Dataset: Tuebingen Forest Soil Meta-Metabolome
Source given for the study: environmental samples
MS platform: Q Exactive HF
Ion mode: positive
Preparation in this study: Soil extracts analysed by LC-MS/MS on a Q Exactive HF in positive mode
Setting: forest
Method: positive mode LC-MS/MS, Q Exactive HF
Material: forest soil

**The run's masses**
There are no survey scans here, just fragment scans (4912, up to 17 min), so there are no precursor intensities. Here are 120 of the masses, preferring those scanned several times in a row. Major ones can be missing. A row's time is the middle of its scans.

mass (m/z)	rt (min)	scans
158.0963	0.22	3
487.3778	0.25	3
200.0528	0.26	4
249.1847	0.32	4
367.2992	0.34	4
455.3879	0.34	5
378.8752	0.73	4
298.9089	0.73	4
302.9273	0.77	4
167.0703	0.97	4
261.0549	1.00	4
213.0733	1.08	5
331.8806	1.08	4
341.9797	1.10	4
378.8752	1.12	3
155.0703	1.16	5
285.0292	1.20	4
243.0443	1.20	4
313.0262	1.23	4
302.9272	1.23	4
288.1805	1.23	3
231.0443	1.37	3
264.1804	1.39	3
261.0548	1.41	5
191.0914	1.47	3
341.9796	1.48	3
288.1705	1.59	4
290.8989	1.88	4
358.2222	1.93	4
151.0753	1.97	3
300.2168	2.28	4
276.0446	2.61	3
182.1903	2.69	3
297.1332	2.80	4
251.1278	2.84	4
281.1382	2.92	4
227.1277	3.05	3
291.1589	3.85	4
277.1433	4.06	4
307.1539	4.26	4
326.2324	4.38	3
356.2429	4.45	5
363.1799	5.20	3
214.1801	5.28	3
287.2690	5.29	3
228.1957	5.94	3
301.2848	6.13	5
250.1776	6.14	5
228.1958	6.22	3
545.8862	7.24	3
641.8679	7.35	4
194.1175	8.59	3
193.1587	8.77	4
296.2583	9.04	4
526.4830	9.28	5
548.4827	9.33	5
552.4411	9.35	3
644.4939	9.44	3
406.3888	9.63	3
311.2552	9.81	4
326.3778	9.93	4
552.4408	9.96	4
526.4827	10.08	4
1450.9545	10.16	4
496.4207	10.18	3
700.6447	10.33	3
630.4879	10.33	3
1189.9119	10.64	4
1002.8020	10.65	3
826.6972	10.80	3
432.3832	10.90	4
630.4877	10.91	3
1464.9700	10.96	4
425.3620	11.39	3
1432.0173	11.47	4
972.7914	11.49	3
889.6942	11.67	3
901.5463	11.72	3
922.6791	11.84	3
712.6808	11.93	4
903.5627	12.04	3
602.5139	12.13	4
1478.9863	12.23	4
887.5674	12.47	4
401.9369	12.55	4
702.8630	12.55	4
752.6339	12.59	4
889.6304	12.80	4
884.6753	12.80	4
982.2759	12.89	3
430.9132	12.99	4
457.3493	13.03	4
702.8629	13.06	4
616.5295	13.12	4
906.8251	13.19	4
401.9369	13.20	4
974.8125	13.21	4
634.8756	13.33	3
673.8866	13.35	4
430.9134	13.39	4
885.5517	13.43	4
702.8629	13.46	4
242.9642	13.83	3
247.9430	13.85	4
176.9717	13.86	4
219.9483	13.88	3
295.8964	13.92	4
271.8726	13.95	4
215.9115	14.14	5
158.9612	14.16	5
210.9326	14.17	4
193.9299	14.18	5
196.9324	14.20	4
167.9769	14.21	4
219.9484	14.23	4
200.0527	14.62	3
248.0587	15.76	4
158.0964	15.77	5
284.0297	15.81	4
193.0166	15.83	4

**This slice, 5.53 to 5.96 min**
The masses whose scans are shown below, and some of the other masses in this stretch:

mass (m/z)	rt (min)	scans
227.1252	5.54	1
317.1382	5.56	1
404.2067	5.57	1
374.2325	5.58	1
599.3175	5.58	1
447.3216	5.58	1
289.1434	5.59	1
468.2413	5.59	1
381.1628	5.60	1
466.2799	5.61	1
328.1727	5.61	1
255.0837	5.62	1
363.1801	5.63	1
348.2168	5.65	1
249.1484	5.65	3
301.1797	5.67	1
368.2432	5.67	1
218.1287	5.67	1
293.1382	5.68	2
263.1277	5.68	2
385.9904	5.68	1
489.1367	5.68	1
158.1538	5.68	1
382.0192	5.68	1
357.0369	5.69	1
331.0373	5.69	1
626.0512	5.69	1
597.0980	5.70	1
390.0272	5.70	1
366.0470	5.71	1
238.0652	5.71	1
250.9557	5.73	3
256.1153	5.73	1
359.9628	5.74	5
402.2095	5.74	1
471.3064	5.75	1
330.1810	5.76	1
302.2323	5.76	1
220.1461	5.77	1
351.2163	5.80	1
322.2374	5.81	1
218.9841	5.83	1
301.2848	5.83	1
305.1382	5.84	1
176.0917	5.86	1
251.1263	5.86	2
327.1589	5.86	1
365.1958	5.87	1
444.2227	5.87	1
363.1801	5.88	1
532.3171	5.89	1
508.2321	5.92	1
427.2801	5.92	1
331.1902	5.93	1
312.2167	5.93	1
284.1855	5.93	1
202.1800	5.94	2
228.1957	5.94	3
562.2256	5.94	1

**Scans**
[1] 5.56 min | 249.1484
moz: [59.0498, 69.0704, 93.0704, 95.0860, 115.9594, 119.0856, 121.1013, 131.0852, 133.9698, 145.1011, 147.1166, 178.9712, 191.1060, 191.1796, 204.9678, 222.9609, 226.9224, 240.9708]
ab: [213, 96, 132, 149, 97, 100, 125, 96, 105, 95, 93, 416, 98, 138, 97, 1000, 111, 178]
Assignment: Ion C15H21O3+, likely [M+H]+ of C15H20O3; structure open. Some main peaks are unassigned, so the spectrum may be mixed.

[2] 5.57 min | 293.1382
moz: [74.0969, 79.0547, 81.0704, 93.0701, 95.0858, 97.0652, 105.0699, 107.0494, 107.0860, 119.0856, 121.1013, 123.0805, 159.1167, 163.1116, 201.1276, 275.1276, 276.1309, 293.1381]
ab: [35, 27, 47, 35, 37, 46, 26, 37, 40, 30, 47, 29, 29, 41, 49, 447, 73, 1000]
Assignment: Composition C16H21O5+; not identified further. Confidence 0.99.
Peak formulas, by exact mass: 293.1381: precursor; 275.1276: C16H19O4+ loss of H2O; 201.1276: C14H17O+ loss of C2H4O4; 163.1116: C11H15O+; 159.1167: C12H15+; 123.0805: C8H11O+; 119.0856: C9H11+; 107.0860: C8H11+; 107.0494: C7H7O+; 105.0699: C8H9+; 97.0652: C6H9O+; 95.0858: C7H11+; 93.0701: C7H9+; 81.0704: C6H9+; 79.0547: C6H7+

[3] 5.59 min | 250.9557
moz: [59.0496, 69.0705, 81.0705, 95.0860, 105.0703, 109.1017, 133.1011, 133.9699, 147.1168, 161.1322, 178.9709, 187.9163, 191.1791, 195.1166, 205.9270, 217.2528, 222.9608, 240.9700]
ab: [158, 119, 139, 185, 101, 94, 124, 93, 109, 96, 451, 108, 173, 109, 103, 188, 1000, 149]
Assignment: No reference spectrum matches. Formula: undetermined. Neutral losses: CO to 222.9608.

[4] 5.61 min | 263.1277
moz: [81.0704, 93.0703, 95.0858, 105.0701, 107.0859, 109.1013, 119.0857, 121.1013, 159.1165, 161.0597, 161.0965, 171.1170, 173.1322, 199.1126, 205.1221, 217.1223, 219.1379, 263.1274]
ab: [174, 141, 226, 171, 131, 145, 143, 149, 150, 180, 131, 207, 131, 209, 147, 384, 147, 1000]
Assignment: Composition C15H19O4+; not identified further. Confidence 1.00.
Peak formulas, by exact mass: 263.1274: precursor; 219.1379: C14H19O2+ loss of CO2; 217.1223: C14H17O2+ loss of CH2O2; 205.1221: C13H17O2+ loss of C2H2O2; 199.1126: C14H15O+ loss of CH2O2 + H2O; 173.1322: C13H17+ loss of C2H2O4; 171.1170: C13H15+ loss of C2H4O4; 161.0965: C11H13O+; 161.0597: C10H9O2+; 159.1165: C12H15+; 119.0857: C9H11+; 109.1013: C8H13+; 107.0859: C8H11+; 105.0701: C8H9+; 95.0858: C7H11+; 93.0703: C7H9+; 81.0704: C6H9+

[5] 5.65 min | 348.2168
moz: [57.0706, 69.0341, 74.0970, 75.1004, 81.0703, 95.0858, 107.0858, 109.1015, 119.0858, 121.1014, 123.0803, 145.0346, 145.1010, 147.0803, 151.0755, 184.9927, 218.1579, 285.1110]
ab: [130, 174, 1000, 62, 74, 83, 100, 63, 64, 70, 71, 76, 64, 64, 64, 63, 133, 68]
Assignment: Ion formula probably C20H30NO4+. Confidence 0.84.
Peak formulas, by exact mass: 151.0755: C9H11O2+; 147.0803: C10H11O+; 145.1010: C11H13+; 123.0803: C8H11O+; 119.0858: C9H11+; 109.1015: C8H13+; 107.0858: C8H11+; 95.0858: C7H11+; 81.0703: C6H9+; 69.0341: C4H5O+; 57.0706: C4H9+

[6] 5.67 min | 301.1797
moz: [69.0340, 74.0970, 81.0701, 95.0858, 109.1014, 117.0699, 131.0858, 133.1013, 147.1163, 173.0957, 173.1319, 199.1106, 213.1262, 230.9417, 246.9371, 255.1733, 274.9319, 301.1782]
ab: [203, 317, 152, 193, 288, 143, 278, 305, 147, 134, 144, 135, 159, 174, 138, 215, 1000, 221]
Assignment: Composition C19H25O3+; not identified further. Confidence 0.99.
Peak formulas, by exact mass: 301.1782: precursor; 173.1319: C13H17+; 173.0957: C12H13O+; 147.1163: C11H15+; 131.0858: C10H11+; 117.0699: C9H9+; 109.1014: C8H13+; 95.0858: C7H11+; 81.0701: C6H9+; 69.0340: C4H5O+

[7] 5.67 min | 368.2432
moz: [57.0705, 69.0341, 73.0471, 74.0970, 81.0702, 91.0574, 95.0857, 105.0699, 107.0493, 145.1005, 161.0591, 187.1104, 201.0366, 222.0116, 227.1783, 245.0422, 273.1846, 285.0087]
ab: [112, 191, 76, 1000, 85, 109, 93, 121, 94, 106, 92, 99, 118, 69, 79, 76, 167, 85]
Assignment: Ion formula probably C20H34NO5+. Confidence 0.89.
Peak formulas, by exact mass: 273.1846: C18H25O2+; 161.0591: C10H9O2+; 145.1005: C11H13+; 107.0493: C7H7O+; 105.0699: C8H9+; 95.0857: C7H11+; 81.0702: C6H9+; 69.0341: C4H5O+; 57.0705: C4H9+

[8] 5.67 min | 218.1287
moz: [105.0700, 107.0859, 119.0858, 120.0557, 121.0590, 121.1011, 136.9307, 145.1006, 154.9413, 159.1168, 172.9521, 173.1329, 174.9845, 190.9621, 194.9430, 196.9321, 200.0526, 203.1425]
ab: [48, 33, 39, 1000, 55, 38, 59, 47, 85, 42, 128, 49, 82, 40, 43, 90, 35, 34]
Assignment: Ion C12H16N3O+, likely [M+H]+ of C12H15N3O; structure open. Confidence 0.83.
Peak formulas, by exact mass: 145.1006: C11H13+ loss of CH3N3O; 120.0557: C6H6N3+ loss of C6H10O; 105.0700: C8H9+

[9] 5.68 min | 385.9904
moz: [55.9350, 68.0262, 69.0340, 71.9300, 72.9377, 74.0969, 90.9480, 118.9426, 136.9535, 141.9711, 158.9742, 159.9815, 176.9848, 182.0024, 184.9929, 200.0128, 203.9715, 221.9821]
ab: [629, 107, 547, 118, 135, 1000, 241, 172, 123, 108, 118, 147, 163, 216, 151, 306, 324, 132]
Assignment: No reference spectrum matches. Formula: undetermined. Small ions: 74.0969 C4H12N+, 69.0340 C4H5O+.

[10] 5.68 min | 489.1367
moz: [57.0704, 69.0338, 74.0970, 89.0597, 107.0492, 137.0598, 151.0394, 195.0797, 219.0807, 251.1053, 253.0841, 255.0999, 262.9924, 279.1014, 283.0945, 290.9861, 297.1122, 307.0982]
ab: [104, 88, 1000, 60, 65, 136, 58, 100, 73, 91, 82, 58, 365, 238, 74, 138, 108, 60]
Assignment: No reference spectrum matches. Formula: undetermined. Small ions: 107.0492 C7H7O+, 89.0597 C4H9O2+, 74.0970 C4H12N+, 69.0338 C4H5O+, 57.0704 C4H9+.

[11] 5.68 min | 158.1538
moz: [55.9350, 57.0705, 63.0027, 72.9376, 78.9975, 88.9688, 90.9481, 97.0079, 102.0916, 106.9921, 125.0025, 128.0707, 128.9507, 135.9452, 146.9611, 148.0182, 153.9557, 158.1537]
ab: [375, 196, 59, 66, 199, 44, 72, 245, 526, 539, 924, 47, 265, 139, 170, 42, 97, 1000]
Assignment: Ion formula probably C9H20NO+. Some main peaks are unassigned, so the spectrum may be mixed.

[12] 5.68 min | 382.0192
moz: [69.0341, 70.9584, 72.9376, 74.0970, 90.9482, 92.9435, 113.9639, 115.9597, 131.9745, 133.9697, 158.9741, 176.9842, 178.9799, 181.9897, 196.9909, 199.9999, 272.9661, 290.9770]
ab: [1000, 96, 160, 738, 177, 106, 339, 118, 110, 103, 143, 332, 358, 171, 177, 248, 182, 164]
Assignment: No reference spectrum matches. Formula: undetermined. Small ions: 74.0970 C4H12N+, 69.0341 C4H5O+.

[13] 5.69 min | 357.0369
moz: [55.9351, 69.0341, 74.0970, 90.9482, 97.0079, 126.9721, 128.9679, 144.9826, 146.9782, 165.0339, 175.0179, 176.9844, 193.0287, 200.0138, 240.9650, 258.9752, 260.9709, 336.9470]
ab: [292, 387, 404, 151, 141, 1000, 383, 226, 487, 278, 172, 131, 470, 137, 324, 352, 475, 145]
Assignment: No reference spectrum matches. Formula: undetermined. Small ions: 74.0970 C4H12N+, 69.0341 C4H5O+.

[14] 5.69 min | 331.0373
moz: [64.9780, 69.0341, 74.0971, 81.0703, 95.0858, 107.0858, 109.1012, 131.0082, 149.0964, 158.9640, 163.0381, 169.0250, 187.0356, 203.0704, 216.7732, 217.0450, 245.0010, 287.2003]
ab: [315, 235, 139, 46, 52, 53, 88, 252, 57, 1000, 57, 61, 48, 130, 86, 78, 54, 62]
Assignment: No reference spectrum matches. Formula: undetermined. Small ions: 169.0250 C6H5N2O4+, 109.1012 C8H13+, 107.0858 C8H11+, 95.0858 C7H11+, 69.0341 C4H5O+.

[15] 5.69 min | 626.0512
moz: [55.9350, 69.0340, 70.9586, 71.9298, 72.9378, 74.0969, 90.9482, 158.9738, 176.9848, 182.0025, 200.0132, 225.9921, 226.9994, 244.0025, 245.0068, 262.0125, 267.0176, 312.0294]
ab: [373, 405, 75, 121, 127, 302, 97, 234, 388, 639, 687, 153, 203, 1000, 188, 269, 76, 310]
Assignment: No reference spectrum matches. Formula: undetermined. Small ions: 74.0969 C4H12N+, 69.0340 C4H5O+.

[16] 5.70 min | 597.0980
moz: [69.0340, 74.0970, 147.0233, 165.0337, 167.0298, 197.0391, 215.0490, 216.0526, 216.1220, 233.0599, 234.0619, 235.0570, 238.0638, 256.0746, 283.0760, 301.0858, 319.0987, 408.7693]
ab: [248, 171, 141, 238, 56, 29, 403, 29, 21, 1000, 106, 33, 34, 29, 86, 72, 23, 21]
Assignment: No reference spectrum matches. Formula: undetermined. Small ions: 74.0970 C4H12N+, 69.0340 C4H5O+.

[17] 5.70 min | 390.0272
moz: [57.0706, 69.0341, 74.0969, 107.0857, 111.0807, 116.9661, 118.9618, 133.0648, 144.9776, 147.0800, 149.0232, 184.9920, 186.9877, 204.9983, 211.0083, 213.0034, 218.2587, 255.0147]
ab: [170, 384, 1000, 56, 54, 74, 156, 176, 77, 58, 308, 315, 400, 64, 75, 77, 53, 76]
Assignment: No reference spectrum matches. Formula: undetermined. Small ions: 149.0232 C8H5O3+, 133.0648 C9H9O+, 111.0807 C7H11O+, 107.0857 C8H11+, 74.0969 C4H12N+, 69.0341 C4H5O+.

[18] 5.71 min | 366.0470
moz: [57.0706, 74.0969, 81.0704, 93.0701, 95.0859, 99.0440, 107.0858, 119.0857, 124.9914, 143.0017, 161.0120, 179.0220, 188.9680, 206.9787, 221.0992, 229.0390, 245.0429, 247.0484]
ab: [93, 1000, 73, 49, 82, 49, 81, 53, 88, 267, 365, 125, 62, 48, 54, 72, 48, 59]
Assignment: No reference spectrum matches. Formula: undetermined. Small ions: 119.0857 C9H11+, 107.0858 C8H11+, 95.0859 C7H11+, 81.0704 C6H9+, 74.0969 C4H12N+.

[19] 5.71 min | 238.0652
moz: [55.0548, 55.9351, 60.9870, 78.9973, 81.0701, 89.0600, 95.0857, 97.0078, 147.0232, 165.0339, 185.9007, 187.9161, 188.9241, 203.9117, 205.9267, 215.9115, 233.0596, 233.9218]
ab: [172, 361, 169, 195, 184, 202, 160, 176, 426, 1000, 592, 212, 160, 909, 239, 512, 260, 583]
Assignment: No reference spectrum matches. Formula: undetermined. Small ions: 95.0857 C7H11+, 81.0701 C6H9+, 55.0548 C4H7+.

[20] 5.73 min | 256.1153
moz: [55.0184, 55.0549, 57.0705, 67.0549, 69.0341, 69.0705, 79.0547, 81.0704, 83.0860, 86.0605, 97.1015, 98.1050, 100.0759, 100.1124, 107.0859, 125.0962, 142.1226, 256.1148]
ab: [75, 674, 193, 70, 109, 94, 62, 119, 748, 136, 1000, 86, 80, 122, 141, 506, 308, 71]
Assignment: Ion formula probably C10H19NNaO5+. This spectrum alone may not be enough to confirm it. Confidence 0.74.
Peak formulas, by exact mass: 256.1148: precursor; 142.1226: C8H16NO+; 125.0962: C8H13O+; 107.0859: C8H11+; 100.1124: C6H14N+; 100.0759: C5H10NO+; 97.1015: C7H13+; 86.0605: C4H8NO+; 83.0860: C6H11+; 81.0704: C6H9+; 79.0547: C6H7+; 69.0705: C5H9+; 69.0341: C4H5O+; 67.0549: C5H7+; 57.0705: C4H9+; 55.0549: C4H7+; 55.0184: C3H3O+

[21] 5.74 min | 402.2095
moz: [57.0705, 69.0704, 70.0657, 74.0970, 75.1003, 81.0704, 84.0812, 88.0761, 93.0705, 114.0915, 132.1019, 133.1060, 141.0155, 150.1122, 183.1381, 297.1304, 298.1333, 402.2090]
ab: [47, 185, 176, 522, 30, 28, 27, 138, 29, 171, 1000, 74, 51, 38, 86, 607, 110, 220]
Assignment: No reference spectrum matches. Formula: undetermined. Small ions: 132.1019 C6H14NO2+, 114.0915 C6H12NO+, 88.0761 C4H10NO+, 74.0970 C4H12N+, 69.0704 C5H9+.

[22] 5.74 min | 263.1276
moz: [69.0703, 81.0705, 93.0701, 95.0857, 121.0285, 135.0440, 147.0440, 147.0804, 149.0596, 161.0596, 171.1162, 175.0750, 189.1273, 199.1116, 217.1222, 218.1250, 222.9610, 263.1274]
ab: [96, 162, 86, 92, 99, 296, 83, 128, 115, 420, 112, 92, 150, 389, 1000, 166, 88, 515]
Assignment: Ion C15H19O4+, likely [M+H]+ of C15H18O4; structure open. Confidence 0.98.
Peak formulas, by exact mass: 263.1274: precursor; 217.1222: C14H17O2+ loss of CH2O2; 199.1116: C14H15O+ loss of CH2O2 + H2O; 189.1273: C13H17O+ loss of C2H2O3; 175.0750: C11H11O2+ loss of C4H8O2; 171.1162: C13H15+ loss of C2H4O4; 161.0596: C10H9O2+; 149.0596: C9H9O2+; 147.0804: C10H11O+; 147.0440: C9H7O2+; 135.0440: C8H7O2+; 121.0285: C7H5O2+; 95.0857: C7H11+; 93.0701: C7H9+; 81.0705: C6H9+; 69.0703: C5H9+
Chance of each structure for C15H18O4 [M+H]+: 26% CC1(C(=O)O)CCCC2(C)c3cocc3C(=O)CC12; 6% CC1(C)CCCC2(C(=O)O)c3occc3C(=O)CC12 (in silico); 68% not listed

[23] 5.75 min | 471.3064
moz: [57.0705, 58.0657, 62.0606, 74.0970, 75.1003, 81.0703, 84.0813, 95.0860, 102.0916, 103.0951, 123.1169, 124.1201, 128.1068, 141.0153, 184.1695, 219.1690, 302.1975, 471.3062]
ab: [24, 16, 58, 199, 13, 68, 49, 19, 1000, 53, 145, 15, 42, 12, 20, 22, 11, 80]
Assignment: Ion formula probably C24H43N2O7+. Confidence 0.80.
Peak formulas, by exact mass: 471.3062: precursor; 128.1068: C7H14NO+; 123.1169: C9H15+; 102.0916: C5H12NO+; 84.0813: C5H10N+; 81.0703: C6H9+; 74.0970: C4H12N+; 62.0606: C2H8NO+

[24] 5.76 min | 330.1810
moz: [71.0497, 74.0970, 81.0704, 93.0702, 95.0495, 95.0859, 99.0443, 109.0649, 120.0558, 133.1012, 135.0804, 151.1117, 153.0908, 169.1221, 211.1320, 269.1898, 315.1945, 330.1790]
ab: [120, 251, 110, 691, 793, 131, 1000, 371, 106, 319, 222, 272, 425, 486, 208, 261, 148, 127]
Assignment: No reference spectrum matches. Ranked ion formulas (unconfirmed): C18H24N3O3+ 0.67. If right, neutral C18H23N3O3, [M+H]+. If C18H24N3O3+: assigned ions: 169.1221 C10H17O2+, 153.0908 C9H13O2+, 151.1117 C10H15O+, 135.0804 C9H11O+, 120.0558 C6H6N3+, 109.0649 C7H9O+, 99.0443 C5H7O2+, 95.0859 C7H11+, 95.0495 C6H7O+, 93.0702 C7H9+, 81.0704 C6H9+, 74.0970 C4H12N+, 71.0497 C4H7O+.

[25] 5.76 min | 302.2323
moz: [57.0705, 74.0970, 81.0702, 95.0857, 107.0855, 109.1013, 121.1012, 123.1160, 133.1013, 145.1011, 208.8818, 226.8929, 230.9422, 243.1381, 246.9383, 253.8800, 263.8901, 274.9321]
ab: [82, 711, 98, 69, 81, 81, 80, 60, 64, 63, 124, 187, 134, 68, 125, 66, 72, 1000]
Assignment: Ion formula probably C16H32NO4+. Some main peaks are unassigned, so the spectrum may be mixed.

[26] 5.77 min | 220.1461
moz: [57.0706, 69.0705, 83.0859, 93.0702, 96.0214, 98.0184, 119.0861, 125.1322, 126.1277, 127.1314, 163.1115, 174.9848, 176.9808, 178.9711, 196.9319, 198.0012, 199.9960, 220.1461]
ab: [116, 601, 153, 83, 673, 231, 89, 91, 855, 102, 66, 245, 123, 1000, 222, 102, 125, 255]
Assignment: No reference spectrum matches. Formula: undetermined. Small ions: 126.1277 C8H16N+, 119.0861 C9H11+, 93.0702 C7H9+, 83.0859 C6H11+.

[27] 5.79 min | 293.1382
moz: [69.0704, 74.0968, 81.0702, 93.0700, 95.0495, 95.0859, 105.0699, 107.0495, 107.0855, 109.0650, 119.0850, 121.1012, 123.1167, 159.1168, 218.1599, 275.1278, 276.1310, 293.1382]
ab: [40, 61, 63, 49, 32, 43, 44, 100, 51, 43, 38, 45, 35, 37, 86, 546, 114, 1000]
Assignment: Composition C16H21O5+; not identified further. Confidence 0.99.
Peak formulas, by exact mass: 293.1382: precursor; 275.1278: C16H19O4+ loss of H2O; 159.1168: C12H15+; 123.1167: C9H15+; 119.0850: C9H11+; 109.0650: C7H9O+; 107.0855: C8H11+; 107.0495: C7H7O+; 105.0699: C8H9+; 95.0859: C7H11+; 95.0495: C6H7O+; 93.0700: C7H9+; 81.0702: C6H9+; 69.0704: C5H9+

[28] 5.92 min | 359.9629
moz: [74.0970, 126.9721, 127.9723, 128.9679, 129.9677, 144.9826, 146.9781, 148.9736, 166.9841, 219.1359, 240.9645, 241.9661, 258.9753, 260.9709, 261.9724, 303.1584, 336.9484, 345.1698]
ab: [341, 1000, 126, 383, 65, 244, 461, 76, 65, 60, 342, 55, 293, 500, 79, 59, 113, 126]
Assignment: Likely inorganic or metal-containing ion. Confidence 0.80.

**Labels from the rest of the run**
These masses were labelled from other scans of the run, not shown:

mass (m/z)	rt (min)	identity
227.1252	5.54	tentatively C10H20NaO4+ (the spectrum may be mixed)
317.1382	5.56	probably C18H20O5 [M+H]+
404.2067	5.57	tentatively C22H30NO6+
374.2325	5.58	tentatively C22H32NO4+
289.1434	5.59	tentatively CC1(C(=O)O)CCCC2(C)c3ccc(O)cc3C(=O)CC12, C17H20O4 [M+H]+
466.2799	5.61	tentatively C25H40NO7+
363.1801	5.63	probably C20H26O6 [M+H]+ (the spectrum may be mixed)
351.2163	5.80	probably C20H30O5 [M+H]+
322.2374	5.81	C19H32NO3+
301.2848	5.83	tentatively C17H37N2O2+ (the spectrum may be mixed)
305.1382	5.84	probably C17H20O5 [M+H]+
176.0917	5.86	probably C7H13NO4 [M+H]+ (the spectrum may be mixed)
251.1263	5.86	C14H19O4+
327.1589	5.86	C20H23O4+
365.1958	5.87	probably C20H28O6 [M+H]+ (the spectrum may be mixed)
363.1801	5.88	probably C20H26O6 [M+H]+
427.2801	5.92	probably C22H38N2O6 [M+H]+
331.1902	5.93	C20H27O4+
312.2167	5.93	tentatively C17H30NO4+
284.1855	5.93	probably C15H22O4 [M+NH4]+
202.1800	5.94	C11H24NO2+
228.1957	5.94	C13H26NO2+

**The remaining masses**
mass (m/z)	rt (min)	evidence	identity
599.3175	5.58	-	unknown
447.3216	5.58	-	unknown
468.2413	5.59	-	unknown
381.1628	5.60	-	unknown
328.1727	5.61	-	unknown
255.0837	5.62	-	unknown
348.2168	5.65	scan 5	tentatively C20H30NO4+
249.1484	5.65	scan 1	probably C15H20O3 [M+H]+ (the spectrum may be mixed)
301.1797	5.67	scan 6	C19H25O3+
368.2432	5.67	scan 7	tentatively C20H34NO5+
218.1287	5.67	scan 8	probably C12H15N3O [M+H]+
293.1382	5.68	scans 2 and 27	C16H21O5+
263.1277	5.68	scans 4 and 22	probably C15H18O4 [M+H]+
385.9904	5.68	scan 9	unknown
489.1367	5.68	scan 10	unknown
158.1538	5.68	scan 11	tentatively C9H20NO+ (the spectrum may be mixed)
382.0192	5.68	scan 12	unknown
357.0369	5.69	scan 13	unknown
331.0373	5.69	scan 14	unknown
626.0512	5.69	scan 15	unknown
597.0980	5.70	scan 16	unknown
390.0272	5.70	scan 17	unknown
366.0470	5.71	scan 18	unknown
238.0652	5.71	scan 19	unknown
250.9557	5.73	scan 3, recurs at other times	unknown (perhaps background, or a peak's tail)
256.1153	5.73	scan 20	tentatively C10H19NNaO5+
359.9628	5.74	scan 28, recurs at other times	probably an inorganic or metal-containing ion (perhaps background, or a peak's tail)
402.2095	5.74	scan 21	unknown
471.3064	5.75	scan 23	tentatively C24H43N2O7+
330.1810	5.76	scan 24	unknown
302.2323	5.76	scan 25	tentatively C16H32NO4+ (the spectrum may be mixed)
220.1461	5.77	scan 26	unknown
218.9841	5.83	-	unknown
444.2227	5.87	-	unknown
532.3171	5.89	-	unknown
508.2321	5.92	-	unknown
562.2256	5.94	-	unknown